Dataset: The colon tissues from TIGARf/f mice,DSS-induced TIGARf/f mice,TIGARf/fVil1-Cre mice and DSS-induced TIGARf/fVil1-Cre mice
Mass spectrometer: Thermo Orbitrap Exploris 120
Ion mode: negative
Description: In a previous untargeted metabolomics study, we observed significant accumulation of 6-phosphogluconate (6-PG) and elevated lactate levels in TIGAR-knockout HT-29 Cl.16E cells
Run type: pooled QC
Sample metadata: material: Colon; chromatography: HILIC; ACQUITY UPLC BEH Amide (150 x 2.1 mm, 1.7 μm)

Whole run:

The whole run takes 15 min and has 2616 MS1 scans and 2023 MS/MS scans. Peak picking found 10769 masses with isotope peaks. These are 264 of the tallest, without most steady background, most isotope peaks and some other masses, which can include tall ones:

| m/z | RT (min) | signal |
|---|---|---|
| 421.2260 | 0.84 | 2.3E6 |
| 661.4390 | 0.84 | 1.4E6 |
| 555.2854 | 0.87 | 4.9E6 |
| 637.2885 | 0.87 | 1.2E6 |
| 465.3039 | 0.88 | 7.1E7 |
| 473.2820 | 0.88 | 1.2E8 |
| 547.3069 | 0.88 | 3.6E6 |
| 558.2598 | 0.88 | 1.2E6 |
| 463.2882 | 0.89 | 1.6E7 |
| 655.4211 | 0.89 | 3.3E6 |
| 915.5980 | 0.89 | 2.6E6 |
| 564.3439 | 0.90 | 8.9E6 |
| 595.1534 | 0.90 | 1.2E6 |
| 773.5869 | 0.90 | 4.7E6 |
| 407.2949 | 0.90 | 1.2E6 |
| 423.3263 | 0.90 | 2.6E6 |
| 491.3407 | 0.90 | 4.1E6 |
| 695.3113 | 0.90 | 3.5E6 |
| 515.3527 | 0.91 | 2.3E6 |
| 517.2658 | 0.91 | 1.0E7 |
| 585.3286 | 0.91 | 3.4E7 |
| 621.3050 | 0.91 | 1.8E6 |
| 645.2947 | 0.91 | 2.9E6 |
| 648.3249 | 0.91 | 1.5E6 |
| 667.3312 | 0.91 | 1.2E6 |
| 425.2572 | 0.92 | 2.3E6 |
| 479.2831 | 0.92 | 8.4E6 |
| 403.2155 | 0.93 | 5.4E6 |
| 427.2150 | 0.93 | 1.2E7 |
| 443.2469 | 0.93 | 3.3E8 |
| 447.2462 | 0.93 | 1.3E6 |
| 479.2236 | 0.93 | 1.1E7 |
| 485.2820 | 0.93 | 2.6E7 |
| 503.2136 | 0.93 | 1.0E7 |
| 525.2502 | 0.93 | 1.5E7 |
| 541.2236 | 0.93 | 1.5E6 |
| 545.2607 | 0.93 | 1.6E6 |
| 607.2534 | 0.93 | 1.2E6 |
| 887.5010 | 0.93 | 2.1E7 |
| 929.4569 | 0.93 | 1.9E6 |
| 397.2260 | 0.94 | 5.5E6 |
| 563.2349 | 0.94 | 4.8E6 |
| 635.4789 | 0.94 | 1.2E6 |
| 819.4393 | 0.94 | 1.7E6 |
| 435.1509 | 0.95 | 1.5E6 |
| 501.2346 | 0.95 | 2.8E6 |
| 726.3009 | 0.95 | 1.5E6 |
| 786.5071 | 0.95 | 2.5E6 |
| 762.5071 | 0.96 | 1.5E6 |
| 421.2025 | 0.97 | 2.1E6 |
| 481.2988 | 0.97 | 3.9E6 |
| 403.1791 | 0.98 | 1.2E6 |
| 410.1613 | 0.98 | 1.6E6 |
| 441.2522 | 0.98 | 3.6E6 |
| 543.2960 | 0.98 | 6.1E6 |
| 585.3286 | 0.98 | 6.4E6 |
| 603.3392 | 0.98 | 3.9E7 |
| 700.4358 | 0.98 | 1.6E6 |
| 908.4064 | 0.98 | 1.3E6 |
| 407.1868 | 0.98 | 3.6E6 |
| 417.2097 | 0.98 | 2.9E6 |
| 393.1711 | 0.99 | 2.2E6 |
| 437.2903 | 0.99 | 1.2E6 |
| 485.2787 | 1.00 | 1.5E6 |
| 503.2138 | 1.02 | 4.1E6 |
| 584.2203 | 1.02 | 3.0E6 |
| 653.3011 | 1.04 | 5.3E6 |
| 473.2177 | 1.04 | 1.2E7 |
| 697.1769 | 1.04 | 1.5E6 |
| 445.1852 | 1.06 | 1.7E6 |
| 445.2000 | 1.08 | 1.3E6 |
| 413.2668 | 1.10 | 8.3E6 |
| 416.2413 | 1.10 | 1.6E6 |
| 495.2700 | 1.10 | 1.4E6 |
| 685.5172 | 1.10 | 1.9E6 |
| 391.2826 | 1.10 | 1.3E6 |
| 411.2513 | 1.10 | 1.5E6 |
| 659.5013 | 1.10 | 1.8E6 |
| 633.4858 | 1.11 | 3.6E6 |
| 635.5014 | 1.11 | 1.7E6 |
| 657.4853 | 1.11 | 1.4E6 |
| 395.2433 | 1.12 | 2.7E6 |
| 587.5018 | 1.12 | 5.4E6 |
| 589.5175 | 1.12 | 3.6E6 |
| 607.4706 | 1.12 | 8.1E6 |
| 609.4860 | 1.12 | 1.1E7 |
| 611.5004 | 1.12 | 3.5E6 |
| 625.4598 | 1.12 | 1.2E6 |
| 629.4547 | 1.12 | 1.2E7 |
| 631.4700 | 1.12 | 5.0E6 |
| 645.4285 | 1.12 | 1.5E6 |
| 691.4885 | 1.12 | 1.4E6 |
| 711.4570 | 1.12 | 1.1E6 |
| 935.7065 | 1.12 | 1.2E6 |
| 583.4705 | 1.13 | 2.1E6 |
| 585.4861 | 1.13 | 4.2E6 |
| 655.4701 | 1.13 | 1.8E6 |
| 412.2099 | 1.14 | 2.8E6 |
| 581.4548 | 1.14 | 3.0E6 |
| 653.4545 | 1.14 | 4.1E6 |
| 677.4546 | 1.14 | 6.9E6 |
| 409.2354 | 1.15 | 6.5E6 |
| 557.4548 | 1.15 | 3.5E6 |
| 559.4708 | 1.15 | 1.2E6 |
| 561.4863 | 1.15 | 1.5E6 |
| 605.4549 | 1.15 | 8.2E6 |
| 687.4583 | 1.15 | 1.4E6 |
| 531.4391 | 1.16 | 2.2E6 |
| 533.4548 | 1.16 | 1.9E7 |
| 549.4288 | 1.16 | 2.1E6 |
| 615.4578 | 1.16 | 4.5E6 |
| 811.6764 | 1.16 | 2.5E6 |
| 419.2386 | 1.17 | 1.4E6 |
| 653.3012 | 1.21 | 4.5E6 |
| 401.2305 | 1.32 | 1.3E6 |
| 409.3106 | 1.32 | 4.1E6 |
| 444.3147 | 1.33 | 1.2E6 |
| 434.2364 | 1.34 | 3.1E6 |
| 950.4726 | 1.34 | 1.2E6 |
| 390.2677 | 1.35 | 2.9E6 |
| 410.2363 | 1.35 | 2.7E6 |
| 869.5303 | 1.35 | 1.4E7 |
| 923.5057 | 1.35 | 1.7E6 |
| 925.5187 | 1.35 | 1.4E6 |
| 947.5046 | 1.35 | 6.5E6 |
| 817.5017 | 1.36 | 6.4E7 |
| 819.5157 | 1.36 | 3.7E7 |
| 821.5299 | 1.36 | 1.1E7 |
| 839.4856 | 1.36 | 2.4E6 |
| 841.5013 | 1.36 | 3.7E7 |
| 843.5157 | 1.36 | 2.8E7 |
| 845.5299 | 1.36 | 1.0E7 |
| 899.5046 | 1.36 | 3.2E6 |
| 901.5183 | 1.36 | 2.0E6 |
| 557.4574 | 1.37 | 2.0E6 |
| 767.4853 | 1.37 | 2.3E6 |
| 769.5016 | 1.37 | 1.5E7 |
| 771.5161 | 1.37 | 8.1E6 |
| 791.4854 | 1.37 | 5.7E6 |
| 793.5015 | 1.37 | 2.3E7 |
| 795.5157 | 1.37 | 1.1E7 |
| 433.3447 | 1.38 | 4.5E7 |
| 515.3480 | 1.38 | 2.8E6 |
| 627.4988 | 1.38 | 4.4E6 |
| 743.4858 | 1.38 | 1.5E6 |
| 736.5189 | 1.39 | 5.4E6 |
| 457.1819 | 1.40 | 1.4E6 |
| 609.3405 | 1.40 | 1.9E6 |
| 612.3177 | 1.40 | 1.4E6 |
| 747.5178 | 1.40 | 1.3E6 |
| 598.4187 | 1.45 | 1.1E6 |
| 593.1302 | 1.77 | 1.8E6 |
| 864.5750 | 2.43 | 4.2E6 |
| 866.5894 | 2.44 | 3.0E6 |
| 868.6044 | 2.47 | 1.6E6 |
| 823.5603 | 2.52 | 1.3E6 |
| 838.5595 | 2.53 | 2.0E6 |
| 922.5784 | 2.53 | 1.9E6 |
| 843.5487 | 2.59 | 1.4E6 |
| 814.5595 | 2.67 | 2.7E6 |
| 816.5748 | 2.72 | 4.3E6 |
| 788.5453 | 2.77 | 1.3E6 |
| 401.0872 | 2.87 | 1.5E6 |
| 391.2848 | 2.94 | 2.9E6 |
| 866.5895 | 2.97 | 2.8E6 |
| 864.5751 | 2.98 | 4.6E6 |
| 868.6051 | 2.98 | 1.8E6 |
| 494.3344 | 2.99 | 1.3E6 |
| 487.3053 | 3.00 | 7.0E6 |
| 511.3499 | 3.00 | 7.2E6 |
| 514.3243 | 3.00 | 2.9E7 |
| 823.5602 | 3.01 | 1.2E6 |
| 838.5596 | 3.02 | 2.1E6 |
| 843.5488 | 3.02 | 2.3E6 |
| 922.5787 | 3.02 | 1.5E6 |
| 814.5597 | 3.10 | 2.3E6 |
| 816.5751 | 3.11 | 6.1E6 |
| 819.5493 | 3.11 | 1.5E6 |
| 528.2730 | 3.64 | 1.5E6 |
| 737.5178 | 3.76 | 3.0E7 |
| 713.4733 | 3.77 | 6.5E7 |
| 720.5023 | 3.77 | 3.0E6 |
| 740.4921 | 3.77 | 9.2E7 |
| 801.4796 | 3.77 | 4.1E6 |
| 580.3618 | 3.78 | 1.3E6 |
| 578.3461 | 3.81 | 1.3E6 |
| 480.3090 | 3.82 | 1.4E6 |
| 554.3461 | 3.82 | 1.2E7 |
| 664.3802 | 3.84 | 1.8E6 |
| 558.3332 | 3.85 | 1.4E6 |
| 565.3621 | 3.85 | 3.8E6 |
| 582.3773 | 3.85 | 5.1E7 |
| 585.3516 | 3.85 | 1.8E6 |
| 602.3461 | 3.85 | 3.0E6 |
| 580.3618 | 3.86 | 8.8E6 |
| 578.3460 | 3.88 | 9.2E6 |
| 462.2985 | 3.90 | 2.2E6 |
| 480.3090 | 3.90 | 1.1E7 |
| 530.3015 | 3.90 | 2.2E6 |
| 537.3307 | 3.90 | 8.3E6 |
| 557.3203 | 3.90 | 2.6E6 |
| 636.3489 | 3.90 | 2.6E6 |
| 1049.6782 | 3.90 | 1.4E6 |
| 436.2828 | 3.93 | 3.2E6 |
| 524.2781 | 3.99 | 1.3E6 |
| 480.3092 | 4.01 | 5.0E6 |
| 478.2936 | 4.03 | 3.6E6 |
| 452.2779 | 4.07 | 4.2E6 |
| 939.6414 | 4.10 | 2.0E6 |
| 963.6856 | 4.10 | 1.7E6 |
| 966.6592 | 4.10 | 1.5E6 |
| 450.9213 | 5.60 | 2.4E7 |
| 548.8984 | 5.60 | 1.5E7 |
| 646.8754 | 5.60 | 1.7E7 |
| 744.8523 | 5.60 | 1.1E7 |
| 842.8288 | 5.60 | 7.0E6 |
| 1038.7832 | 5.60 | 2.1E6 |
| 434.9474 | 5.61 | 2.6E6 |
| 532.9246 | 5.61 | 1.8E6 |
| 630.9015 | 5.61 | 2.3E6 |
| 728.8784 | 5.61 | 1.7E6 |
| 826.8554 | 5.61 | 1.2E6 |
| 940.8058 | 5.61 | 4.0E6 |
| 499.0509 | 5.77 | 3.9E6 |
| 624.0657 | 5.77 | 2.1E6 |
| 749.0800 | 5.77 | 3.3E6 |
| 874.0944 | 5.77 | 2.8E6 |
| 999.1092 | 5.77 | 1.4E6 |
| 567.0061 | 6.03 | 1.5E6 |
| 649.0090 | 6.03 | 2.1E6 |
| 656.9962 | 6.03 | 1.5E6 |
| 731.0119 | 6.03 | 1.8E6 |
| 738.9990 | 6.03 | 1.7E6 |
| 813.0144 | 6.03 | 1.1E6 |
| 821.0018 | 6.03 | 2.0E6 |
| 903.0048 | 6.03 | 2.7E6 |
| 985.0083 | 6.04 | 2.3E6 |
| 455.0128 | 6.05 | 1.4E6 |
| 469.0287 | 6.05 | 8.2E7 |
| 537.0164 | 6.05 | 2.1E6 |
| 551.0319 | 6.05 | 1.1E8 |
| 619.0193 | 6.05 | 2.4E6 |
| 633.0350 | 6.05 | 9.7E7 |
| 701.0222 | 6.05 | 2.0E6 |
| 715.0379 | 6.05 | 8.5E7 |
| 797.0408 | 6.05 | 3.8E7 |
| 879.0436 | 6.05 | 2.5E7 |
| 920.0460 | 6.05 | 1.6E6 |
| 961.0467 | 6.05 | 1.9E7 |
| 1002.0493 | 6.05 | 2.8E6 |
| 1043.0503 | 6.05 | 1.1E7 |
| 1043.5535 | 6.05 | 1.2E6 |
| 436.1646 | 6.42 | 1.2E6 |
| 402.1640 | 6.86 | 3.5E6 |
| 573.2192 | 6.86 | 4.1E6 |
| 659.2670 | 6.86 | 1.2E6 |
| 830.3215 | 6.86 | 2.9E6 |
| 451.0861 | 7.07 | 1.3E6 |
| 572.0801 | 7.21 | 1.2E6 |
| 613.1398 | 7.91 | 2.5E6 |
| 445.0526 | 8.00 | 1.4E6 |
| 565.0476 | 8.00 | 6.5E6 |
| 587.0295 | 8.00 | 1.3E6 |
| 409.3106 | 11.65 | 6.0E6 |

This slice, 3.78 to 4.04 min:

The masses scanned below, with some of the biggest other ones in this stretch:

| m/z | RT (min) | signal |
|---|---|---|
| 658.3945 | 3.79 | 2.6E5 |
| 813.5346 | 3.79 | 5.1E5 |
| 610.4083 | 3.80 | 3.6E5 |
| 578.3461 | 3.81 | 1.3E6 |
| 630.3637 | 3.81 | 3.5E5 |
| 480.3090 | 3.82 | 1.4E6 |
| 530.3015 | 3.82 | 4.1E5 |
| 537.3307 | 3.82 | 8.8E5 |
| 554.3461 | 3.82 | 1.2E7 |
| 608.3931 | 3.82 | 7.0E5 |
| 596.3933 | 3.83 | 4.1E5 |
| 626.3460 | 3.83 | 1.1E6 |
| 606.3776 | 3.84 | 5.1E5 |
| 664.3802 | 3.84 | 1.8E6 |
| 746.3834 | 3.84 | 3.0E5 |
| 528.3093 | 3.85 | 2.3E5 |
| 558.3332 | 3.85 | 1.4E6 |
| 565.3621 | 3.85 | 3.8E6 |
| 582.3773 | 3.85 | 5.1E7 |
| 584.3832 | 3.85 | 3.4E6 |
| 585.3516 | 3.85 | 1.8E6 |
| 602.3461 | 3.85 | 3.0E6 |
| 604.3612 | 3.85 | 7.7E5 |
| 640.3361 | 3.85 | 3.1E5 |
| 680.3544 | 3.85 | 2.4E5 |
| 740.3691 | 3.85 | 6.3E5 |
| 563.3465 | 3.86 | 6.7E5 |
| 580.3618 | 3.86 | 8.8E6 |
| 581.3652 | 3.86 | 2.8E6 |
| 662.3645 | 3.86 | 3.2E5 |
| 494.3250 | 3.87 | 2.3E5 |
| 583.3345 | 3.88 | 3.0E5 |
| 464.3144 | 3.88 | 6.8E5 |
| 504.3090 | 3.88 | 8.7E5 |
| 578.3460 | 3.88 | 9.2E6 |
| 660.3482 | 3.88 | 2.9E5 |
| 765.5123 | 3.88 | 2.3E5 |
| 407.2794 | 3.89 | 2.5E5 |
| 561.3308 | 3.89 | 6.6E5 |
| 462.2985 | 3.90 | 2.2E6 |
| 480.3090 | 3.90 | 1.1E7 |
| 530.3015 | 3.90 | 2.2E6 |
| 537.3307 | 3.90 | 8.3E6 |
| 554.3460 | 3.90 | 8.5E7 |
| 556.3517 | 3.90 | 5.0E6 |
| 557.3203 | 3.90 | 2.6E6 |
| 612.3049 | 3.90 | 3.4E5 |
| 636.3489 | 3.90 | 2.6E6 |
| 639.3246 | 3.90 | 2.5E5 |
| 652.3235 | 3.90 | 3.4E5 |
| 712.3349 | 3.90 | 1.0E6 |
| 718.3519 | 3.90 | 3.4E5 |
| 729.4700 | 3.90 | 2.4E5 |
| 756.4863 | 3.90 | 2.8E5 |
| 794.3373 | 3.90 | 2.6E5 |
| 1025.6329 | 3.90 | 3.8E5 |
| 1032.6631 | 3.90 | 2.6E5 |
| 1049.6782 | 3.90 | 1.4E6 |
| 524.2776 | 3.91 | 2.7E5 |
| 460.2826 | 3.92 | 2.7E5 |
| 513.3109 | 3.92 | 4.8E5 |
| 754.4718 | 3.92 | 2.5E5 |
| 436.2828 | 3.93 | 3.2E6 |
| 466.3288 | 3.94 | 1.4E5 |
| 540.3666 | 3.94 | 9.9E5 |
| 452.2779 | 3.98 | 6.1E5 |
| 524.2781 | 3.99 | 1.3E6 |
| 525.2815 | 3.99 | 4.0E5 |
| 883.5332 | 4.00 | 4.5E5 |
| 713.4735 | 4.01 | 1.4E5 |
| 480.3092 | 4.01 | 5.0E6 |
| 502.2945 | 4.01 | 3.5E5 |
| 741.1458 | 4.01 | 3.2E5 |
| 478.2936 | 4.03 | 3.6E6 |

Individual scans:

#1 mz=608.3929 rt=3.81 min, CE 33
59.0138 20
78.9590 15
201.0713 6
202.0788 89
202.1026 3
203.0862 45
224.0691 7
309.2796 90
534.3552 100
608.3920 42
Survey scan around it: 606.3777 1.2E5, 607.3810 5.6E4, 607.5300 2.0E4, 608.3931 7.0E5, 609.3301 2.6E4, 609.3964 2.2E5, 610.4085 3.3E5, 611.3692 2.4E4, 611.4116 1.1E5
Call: Composition C30H59NO9P-; not identified further. Confidence 1.00. Likely class: Glycerophospholipids.
Assigned peaks:
59.0138 C2H3O2-
78.9590 O3P-
224.0691 C7H15NO5P-
309.2796 C20H37O2-
534.3552 C27H53NO7P- loss of C3H6O2
608.3920 C30H59NO9P- (precursor)

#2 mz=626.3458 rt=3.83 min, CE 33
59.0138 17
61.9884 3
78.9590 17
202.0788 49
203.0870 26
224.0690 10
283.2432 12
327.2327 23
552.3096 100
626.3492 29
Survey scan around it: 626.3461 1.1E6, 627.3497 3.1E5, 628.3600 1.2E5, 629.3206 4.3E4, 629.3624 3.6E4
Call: Probably LPC 22:6, C30H50NO7P, as [M+CH3COO]-. Confidence 0.71.
Assigned peaks:
59.0138 C2H3O2-
78.9590 O3P-
224.0690 C7H15NO5P-
283.2432 C21H31-
327.2327 C22H31O2-
552.3096 C29H47NO7P- loss of C3H6O2
626.3492 C32H53NO9P- (precursor)

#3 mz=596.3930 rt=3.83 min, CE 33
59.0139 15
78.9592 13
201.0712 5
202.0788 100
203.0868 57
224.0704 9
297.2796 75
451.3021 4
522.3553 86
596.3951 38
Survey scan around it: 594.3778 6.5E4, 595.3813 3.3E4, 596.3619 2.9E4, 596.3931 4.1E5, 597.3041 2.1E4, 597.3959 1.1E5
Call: Composition C29H59NO9P-; not identified further. Confidence 0.98. Likely class: Glycerophospholipids.
Assigned peaks:
59.0139 C2H3O2-
78.9592 O3P-
297.2796 C19H37O2-
522.3553 C26H53NO7P- loss of C3H6O2
596.3951 C29H59NO9P- (precursor)

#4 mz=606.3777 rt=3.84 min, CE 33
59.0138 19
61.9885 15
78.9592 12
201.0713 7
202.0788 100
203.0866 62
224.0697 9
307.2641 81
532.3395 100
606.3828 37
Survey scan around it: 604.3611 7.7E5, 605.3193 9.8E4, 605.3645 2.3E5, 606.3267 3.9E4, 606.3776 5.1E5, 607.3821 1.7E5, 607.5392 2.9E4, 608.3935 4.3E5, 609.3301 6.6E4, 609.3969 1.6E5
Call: Composition C30H57NO9P-; not identified further. Confidence 0.94. Likely class: Glycerophospholipids.
Assigned peaks:
59.0138 C2H3O2-
78.9592 O3P-
224.0697 C7H15NO5P-
307.2641 C20H35O2-
532.3395 C27H51NO7P- loss of C3H6O2
606.3828 C30H57NO9P- (precursor)

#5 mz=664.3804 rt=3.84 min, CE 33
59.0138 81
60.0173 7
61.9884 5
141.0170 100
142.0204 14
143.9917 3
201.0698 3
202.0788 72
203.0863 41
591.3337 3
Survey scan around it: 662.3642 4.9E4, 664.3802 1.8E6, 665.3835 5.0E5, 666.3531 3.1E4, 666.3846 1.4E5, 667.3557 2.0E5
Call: Tentative composition C30H60NNaO11P-. Another ion of the same compound would help confirm this. Confidence 0.82.
Assigned peaks:
59.0138 C2H3O2-
141.0170 C4H6NaO4-

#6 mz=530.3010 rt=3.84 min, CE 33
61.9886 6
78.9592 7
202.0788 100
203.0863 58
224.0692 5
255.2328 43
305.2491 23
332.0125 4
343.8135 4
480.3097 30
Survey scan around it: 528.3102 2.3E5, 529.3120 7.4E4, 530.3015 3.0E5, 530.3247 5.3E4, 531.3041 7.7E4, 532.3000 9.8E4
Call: Probably LPC 16:0, C24H50NO7P, as [M+Cl]-. This scan alone may not settle the call. Confidence 0.79.
Assigned peaks:
255.2328 C16H31O2-

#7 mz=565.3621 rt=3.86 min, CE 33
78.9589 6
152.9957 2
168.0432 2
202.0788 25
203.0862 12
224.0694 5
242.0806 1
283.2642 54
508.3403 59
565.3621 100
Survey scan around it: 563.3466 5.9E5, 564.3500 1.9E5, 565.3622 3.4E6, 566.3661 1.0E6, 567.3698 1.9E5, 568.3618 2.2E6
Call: Tentative composition C27H54N2O8P-. This scan alone may not settle the call. Confidence 0.79.
Assigned peaks:
78.9589 O3P-
224.0694 C7H15NO5P-
283.2642 C18H35O2-
508.3403 C25H51NO7P- loss of C2H3NO
565.3621 C27H54N2O8P- (precursor)

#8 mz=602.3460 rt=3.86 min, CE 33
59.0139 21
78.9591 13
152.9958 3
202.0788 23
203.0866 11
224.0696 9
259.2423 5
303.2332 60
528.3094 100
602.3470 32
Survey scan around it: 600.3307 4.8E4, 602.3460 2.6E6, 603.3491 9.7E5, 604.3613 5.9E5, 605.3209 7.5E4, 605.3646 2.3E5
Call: Tentative composition C28H54NNaO9P-. Another ion of the same compound would help confirm this. Confidence 0.89.
Assigned peaks:
59.0139 C2H3O2-
78.9591 O3P-
259.2423 C19H31-
303.2332 C20H31O2-
528.3094 C27H47NO7P-
602.3470 C28H54NNaO9P- (precursor)

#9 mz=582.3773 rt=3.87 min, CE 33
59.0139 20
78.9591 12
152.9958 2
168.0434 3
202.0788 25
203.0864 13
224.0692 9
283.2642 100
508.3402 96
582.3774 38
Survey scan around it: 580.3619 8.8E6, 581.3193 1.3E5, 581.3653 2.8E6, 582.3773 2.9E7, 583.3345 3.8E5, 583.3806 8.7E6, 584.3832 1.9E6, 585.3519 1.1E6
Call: Comes out with scan 3, and the two masses fit one molecule, C27H56NO7P, as [M+CH3COO]- there and [M+HCOO]- here. Going by this scan only: Tentative: LPC 18:0 (C26H54NO7P, [M+CH3COO]-).
Assigned peaks:
78.9591 O3P-
152.9958 C3H6O5P-
168.0434 C4H11NO4P-
224.0692 C7H15NO5P-
283.2642 C18H35O2-
508.3402 C25H51NO7P- loss of C3H6O2
582.3774 C28H57NO9P- (precursor)

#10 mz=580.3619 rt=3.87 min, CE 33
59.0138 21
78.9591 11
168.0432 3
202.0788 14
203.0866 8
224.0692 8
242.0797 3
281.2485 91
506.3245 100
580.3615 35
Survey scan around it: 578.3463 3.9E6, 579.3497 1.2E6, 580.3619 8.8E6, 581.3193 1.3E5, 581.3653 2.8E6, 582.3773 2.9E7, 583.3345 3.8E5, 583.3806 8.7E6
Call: A weak lead: LPC 18:1, C26H52NO7P, [M+CH3COO]-. Confidence 0.57.
Assigned peaks:
59.0138 C2H3O2-
78.9591 O3P-
224.0692 C7H15NO5P-
281.2485 C18H33O2-
506.3245 C25H49NO7P- loss of C3H6O2
580.3615 C28H55NO9P- (precursor)

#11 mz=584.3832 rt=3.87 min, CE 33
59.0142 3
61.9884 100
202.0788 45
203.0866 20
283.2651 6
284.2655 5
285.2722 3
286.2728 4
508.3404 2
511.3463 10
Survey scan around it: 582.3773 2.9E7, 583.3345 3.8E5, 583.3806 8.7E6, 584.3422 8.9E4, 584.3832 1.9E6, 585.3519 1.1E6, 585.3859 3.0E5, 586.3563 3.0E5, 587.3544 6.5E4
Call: Tentative composition C28H57NO9P-. Confidence 0.87. Likely class: Glycerophospholipids. What was isolated is the M+2 isotope of that ion.

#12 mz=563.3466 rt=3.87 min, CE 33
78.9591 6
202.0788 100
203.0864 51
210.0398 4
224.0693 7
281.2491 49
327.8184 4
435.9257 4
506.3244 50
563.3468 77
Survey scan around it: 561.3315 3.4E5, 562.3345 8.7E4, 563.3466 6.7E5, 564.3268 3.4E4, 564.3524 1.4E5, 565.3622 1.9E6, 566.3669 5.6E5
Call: Ranked ion formulas (unconfirmed): C27H52N2O8P- 0.31.

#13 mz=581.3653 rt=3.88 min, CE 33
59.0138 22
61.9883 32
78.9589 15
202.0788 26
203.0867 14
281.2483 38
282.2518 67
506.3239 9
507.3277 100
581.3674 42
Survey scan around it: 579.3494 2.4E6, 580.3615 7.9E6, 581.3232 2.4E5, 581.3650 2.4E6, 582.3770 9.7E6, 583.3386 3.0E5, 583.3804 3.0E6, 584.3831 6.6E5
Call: Composition C28H55NO9P-; not identified further. What was isolated is the M+1 isotope of that ion.

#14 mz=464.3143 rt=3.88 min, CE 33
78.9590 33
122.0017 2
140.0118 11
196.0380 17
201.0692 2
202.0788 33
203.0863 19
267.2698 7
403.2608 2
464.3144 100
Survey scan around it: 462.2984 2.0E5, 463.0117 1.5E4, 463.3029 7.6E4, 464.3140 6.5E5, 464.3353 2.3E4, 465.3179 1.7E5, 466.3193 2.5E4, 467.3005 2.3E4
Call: Composition C23H47NO6P-; not identified further. Confidence 1.00. Likely class: Glycerophospholipids.
Assigned peaks:
78.9590 O3P-
122.0017 C2H5NO3P-
140.0118 C2H7NO4P-
196.0380 C5H11NO5P-
267.2698 C18H35O-
403.2608 C21H40O5P- loss of C2H7NO
464.3144 C23H47NO6P- (precursor)

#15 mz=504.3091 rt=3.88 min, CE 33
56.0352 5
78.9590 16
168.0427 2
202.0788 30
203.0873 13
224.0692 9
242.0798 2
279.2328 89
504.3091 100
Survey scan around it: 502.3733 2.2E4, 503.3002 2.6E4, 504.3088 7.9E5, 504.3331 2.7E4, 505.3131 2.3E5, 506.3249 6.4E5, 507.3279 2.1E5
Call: C25H47NO7P-; most likely C25H48NO7P as [M-H]-. No structure assigned. Confidence 0.96. Likely class: Glycerophospholipids.
Candidates for C25H48NO7P [M-H]-, with the chance of each:
0.13 CCCCCC=CCC=CCCCCCCCC(=O)OCC(O)COP(=O)(O)OCCN(C)C (in silico)
0.13 CCCCCC=CCC=CCCCCCCCC(=O)OC(CO)COP(=O)(O)OCCN(C)C
0.74 not listed
Assigned peaks:
78.9590 O3P-
224.0692 C7H15NO5P-
279.2328 C18H31O2-
504.3091 C25H47NO7P- (precursor)

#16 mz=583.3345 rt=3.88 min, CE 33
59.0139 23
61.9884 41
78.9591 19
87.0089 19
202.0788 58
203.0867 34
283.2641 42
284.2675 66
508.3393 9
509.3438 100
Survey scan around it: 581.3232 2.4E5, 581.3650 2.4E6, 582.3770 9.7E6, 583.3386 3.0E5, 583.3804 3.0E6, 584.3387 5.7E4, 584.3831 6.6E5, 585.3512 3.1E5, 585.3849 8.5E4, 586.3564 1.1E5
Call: By mass alone: 87.0089 C3H3O3-, 59.0139 C2H3O2-. The spectrum may be mixed.

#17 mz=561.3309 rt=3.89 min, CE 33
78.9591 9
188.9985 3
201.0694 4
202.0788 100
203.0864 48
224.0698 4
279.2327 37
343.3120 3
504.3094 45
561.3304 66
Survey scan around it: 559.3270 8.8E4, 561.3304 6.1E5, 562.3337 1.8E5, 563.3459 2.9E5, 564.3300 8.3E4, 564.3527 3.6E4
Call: Ranked ion formulas (unconfirmed): C27H50N2O8P- 0.41.

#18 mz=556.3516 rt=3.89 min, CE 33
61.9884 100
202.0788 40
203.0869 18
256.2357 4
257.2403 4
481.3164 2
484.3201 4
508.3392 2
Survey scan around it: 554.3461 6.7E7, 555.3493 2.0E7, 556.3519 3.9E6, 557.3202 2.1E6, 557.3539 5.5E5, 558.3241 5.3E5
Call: Ranked ion formulas (unconfirmed): C28H51N3O6P- 0.10.

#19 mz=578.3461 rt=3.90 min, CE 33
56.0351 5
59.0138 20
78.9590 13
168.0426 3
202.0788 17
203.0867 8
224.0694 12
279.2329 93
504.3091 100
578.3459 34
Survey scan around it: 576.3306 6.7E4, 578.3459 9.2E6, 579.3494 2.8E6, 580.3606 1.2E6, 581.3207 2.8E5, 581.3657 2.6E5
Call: Probably LPC 18:2, C26H50NO7P, as [M+CH3COO]-. Confidence 0.86.
Assigned peaks:
59.0138 C2H3O2-
78.9590 O3P-
224.0694 C7H15NO5P-
279.2329 C18H31O2-
504.3091 C25H47NO7P- loss of C3H6O2
578.3459 C28H53NO9P- (precursor)

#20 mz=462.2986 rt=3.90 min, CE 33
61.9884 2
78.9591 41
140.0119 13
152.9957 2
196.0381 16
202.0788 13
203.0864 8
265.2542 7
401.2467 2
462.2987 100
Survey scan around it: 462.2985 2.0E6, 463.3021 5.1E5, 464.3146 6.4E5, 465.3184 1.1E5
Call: C23H45NO6P-; most likely C23H46NO6P as [M-H]-. No structure assigned. Confidence 0.97. Likely class: Glycerophospholipids.
Assigned peaks:
78.9591 O3P-
140.0119 C2H7NO4P-
152.9957 C3H6O5P-
196.0381 C5H11NO5P-
265.2542 C18H33O-
401.2467 C21H38O5P- loss of C2H7NO
462.2987 C23H45NO6P- (precursor)

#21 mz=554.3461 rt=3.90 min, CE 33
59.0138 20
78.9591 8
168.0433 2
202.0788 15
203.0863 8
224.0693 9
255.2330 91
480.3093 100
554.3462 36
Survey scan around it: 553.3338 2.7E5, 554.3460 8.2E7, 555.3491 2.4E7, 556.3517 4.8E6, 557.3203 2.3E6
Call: Appears at about the same time as scan 6, and the two masses fit one molecule, C24H50NO7P, as [M+Cl]- there and [M+CH3COO]- here. The ion is then C26H53NO9P-.
Assigned peaks:
59.0138 C2H3O2-
78.9591 O3P-
224.0693 C7H15NO5P-
255.2330 C16H31O2-
480.3093 C23H47NO7P- loss of C3H6O2
554.3462 C26H53NO9P- (precursor)

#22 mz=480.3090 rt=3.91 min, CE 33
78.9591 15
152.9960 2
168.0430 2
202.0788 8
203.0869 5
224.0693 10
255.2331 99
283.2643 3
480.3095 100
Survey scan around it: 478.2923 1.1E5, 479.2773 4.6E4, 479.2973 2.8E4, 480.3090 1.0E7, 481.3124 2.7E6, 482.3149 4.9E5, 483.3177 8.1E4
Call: Composition C23H47NO7P-; not identified further. Confidence 1.00. Likely class: Glycerophospholipids.
Assigned peaks:
78.9591 O3P-
224.0693 C7H15NO5P-
255.2331 C16H31O2-
480.3095 C23H47NO7P- (precursor)

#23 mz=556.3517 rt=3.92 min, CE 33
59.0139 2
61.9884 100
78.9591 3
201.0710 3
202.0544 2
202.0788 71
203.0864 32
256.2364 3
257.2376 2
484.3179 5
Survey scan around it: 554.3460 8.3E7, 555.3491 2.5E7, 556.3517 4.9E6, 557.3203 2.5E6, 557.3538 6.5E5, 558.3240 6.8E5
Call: Ranked ion formulas (unconfirmed): C28H51N3O6P- 0.35.

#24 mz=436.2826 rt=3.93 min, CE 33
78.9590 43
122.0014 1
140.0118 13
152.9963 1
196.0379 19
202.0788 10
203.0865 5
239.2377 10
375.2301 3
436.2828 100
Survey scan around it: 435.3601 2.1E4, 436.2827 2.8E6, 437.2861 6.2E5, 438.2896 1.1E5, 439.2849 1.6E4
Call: Composition C21H43NO6P-; not identified further. Confidence 1.00. Likely class: Glycerophospholipids.
Assigned peaks:
78.9590 O3P-
140.0118 C2H7NO4P-
196.0379 C5H11NO5P-
239.2377 C16H31O-
375.2301 C19H36O5P- loss of C2H7NO
436.2828 C21H43NO6P- (precursor)

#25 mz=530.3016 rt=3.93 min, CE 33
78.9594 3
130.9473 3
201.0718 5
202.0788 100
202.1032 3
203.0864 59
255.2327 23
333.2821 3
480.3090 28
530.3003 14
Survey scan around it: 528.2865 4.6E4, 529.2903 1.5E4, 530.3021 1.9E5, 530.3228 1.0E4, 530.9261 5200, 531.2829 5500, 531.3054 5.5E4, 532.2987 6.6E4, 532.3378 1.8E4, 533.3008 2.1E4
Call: Probably LPC 16:0, C24H50NO7P, as [M+Cl]-. This scan alone may not settle the call. Confidence 0.79.
Assigned peaks:
255.2327 C16H31O2-
530.3003 C24H50ClNO7P- (precursor)

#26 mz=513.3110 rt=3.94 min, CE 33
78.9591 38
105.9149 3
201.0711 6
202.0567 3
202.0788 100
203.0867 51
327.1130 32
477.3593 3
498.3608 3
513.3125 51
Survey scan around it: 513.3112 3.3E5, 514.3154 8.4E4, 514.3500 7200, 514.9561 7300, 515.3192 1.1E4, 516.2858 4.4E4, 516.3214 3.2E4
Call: Ranked ion formulas (unconfirmed): C24H51O7P2- 0.79. Top candidate: [M-H]- of C24H52O7P2. Assuming C24H51O7P2-: fragments: 327.1130 C12H25O6P2-, 78.9591 O3P-.

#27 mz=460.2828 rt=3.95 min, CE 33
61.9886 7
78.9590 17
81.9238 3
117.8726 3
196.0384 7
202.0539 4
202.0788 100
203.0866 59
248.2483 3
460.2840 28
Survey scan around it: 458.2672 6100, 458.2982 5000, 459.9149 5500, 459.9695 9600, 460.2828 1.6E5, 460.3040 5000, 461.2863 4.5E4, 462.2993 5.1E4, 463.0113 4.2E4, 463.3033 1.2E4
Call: Probably LPE 18:1, C23H46NO7P, as [M-H-H2O]-. Another ion of the same compound would help confirm this. Confidence 0.83.
Assigned peaks:
78.9590 O3P-
196.0384 C5H11NO5P-
460.2840 C23H43NO6P- (precursor)

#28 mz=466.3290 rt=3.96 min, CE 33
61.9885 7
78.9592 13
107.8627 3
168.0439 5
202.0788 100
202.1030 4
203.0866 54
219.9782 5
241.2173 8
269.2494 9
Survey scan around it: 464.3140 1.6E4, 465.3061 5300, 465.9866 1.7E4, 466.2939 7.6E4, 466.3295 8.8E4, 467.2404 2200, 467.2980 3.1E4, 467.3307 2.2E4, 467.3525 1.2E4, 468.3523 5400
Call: Ranked ion formulas (unconfirmed): C23H49NO6P- 0.57. Top candidate: [M-H]- of C23H50NO6P. Assuming C23H49NO6P-: assigned product ions: 269.2494 C17H33O2-, 241.2173 C15H29O2-, 168.0439 C4H11NO4P-, 78.9592 O3P-. The spectrum may be mixed.

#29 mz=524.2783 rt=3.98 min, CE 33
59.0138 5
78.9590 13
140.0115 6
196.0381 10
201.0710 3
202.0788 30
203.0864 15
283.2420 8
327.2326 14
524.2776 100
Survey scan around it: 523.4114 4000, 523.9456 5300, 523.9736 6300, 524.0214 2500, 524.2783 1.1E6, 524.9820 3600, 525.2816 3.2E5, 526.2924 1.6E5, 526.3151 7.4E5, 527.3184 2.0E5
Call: Lipid: LPE 22:6 (C27H44NO7P, [M-H]-).
Assigned peaks:
59.0138 C2H3O2-
78.9590 O3P-
140.0115 C2H7NO4P-
196.0381 C5H11NO5P-
327.2326 C22H31O2-
524.2776 C27H43NO7P- (precursor)

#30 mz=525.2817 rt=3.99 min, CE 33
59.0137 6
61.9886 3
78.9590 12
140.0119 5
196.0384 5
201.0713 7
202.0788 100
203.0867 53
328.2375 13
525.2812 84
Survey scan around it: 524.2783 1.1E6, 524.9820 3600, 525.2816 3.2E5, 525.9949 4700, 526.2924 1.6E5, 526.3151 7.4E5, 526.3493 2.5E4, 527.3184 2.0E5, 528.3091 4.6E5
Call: A weak lead: LPE 22:6, C27H44NO7P, [M-H]-. What was isolated is the M+1 isotope of that ion. Confidence 0.57.

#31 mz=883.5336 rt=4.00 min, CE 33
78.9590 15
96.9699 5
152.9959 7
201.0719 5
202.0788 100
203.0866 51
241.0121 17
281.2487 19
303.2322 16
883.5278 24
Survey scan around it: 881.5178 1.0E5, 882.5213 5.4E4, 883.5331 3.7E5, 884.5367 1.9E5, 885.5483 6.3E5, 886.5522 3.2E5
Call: C47H80O13P-; most likely C47H81O13P as [M-H]-. No structure assigned. Confidence 0.98. Likely class: Glycerophospholipids.
Assigned peaks:
78.9590 O3P-
96.9699 H2O4P-
152.9959 C3H6O5P-
241.0121 C6H10O8P-
281.2487 C18H33O2-
303.2322 C20H31O2-
883.5278 C47H80O13P- (precursor)

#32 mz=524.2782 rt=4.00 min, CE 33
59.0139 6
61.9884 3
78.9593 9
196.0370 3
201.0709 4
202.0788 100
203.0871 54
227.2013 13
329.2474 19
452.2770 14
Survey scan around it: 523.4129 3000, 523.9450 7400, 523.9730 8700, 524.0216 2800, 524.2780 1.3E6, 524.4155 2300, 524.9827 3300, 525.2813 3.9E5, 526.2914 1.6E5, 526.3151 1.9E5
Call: Tentative composition C27H43NO7P-. Confidence 0.57.
Assigned peaks:
59.0139 C2H3O2-
78.9593 O3P-
227.2013 C14H27O2-

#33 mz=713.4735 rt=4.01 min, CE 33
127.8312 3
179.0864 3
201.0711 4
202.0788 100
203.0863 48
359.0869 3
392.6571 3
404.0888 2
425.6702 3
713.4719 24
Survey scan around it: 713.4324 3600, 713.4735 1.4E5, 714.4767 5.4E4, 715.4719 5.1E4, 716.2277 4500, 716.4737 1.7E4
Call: Ranked ion formulas (unconfirmed): C53H61O- 0.09.

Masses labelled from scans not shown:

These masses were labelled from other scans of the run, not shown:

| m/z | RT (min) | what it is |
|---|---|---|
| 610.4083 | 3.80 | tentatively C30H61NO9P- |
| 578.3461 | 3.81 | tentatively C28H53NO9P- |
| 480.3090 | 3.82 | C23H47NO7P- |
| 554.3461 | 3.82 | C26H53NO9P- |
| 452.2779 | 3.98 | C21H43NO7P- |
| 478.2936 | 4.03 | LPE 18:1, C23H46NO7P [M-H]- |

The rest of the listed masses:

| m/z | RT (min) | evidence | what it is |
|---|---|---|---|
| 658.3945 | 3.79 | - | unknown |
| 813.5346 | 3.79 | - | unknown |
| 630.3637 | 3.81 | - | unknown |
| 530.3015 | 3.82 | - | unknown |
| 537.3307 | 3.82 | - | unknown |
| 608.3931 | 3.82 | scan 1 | C30H59NO9P- |
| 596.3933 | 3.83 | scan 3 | C29H59NO9P- |
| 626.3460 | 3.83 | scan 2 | likely LPC 22:6, C30H50NO7P [M+CH3COO]- |
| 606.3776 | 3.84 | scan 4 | C30H57NO9P- |
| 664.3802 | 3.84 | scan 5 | tentatively C30H60NNaO11P- |
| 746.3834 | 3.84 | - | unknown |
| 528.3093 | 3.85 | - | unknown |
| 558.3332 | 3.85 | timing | probably [M+Cl]- of the molecule that gives 582.3773 (tentatively LPC 18:0 or an isomer) |
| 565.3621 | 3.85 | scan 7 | tentatively C27H54N2O8P- |
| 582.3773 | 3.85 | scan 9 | tentatively LPC 18:0 or an isomer, C26H54NO7P [M+CH3COO]- |
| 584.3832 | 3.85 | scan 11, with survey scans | probably an isotope peak of 582.3773 |
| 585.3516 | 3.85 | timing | probably [M+NO3]- of the molecule that gives 582.3773 (tentatively LPC 18:0 or an isomer) |
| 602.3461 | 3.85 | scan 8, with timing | probably [M-H+CH3COONa]- of the molecule that gives 580.3618 (tentatively LPC 18:1) |
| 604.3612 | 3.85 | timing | probably [M-H+CH3COONa]- of the molecule that gives 582.3773 (tentatively LPC 18:0 or an isomer) |
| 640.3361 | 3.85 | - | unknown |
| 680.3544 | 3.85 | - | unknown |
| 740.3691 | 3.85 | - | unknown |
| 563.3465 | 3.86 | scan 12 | unknown |
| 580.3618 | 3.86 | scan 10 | tentatively LPC 18:1, C26H52NO7P [M+CH3COO]- |
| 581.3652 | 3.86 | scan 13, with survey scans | probably an isotope peak of 580.3618 |
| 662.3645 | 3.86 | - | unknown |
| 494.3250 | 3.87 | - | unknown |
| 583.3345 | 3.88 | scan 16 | unknown |
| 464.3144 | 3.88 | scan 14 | C23H47NO6P- |
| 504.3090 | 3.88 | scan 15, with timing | C25H47NO7P-, probably an in-source fragment of the molecule that gives 578.3460 (likely LPC 18:2) |
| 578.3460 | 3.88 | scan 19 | likely LPC 18:2, C26H50NO7P [M+CH3COO]- |
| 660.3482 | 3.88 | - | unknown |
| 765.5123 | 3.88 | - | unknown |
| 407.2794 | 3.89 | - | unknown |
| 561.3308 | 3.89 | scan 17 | unknown |
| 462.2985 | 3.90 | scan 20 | probably C23H46NO6P [M-H]- |
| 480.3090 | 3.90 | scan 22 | C23H47NO7P- |
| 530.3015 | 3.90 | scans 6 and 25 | likely LPC 16:0, C24H50NO7P [M+Cl]- |
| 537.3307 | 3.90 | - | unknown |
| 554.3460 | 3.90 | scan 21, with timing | probably [M+CH3COO]- of the molecule that gives 530.3015 (likely LPC 16:0) |
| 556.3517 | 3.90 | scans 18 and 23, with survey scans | probably an isotope peak of 554.3460 |
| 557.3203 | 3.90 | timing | probably [M+NO3]- of the molecule that gives 530.3015 (likely LPC 16:0) |
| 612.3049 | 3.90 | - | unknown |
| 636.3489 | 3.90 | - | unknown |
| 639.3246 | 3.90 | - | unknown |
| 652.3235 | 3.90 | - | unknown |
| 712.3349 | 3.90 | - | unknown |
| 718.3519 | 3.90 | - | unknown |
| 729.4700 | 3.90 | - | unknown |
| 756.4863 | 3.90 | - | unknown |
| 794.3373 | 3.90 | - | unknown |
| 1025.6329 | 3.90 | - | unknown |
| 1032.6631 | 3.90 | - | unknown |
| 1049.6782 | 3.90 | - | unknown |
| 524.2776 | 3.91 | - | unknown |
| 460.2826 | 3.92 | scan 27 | likely LPE 18:1, C23H46NO7P [M-H-H2O]- |
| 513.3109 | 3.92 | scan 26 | unknown |
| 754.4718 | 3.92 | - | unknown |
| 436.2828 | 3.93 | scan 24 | C21H43NO6P- |
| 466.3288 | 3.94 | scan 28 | unknown |
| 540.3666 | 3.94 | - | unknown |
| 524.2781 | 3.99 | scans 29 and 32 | LPE 22:6, C27H44NO7P [M-H]- |
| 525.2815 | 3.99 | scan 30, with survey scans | probably an isotope peak of 524.2781 |
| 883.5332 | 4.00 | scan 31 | probably C47H81O13P [M-H]- |
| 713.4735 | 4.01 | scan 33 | unknown |
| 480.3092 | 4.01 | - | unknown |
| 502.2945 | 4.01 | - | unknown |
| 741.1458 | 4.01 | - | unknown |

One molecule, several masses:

- At 3.85 min, 4 masses probably come from one molecule, tentatively LPC 18:0 or an isomer (C26H54NO7P): 582.3773 [M+CH3COO]-, 558.3332 [M+Cl]-, 585.3516 [M+NO3]- and 604.3612 [M-H+CH3COONa]-.
- At 3.86 min, 2 masses probably come from one molecule, tentatively LPC 18:1 (C26H52NO7P): 580.3618 [M+CH3COO]- and 602.3461 [M-H+CH3COONa]-.
- At 3.88 min, 2 masses probably come from one molecule, likely LPC 18:2 (C26H50NO7P): 578.3460 [M+CH3COO]- and 504.3090 fragment.
- At 3.90 min, 3 masses probably come from one molecule, likely LPC 16:0 (C24H50NO7P): 530.3015 [M+Cl]-, 554.3460 [M+CH3COO]- and 557.3203 [M+NO3]-.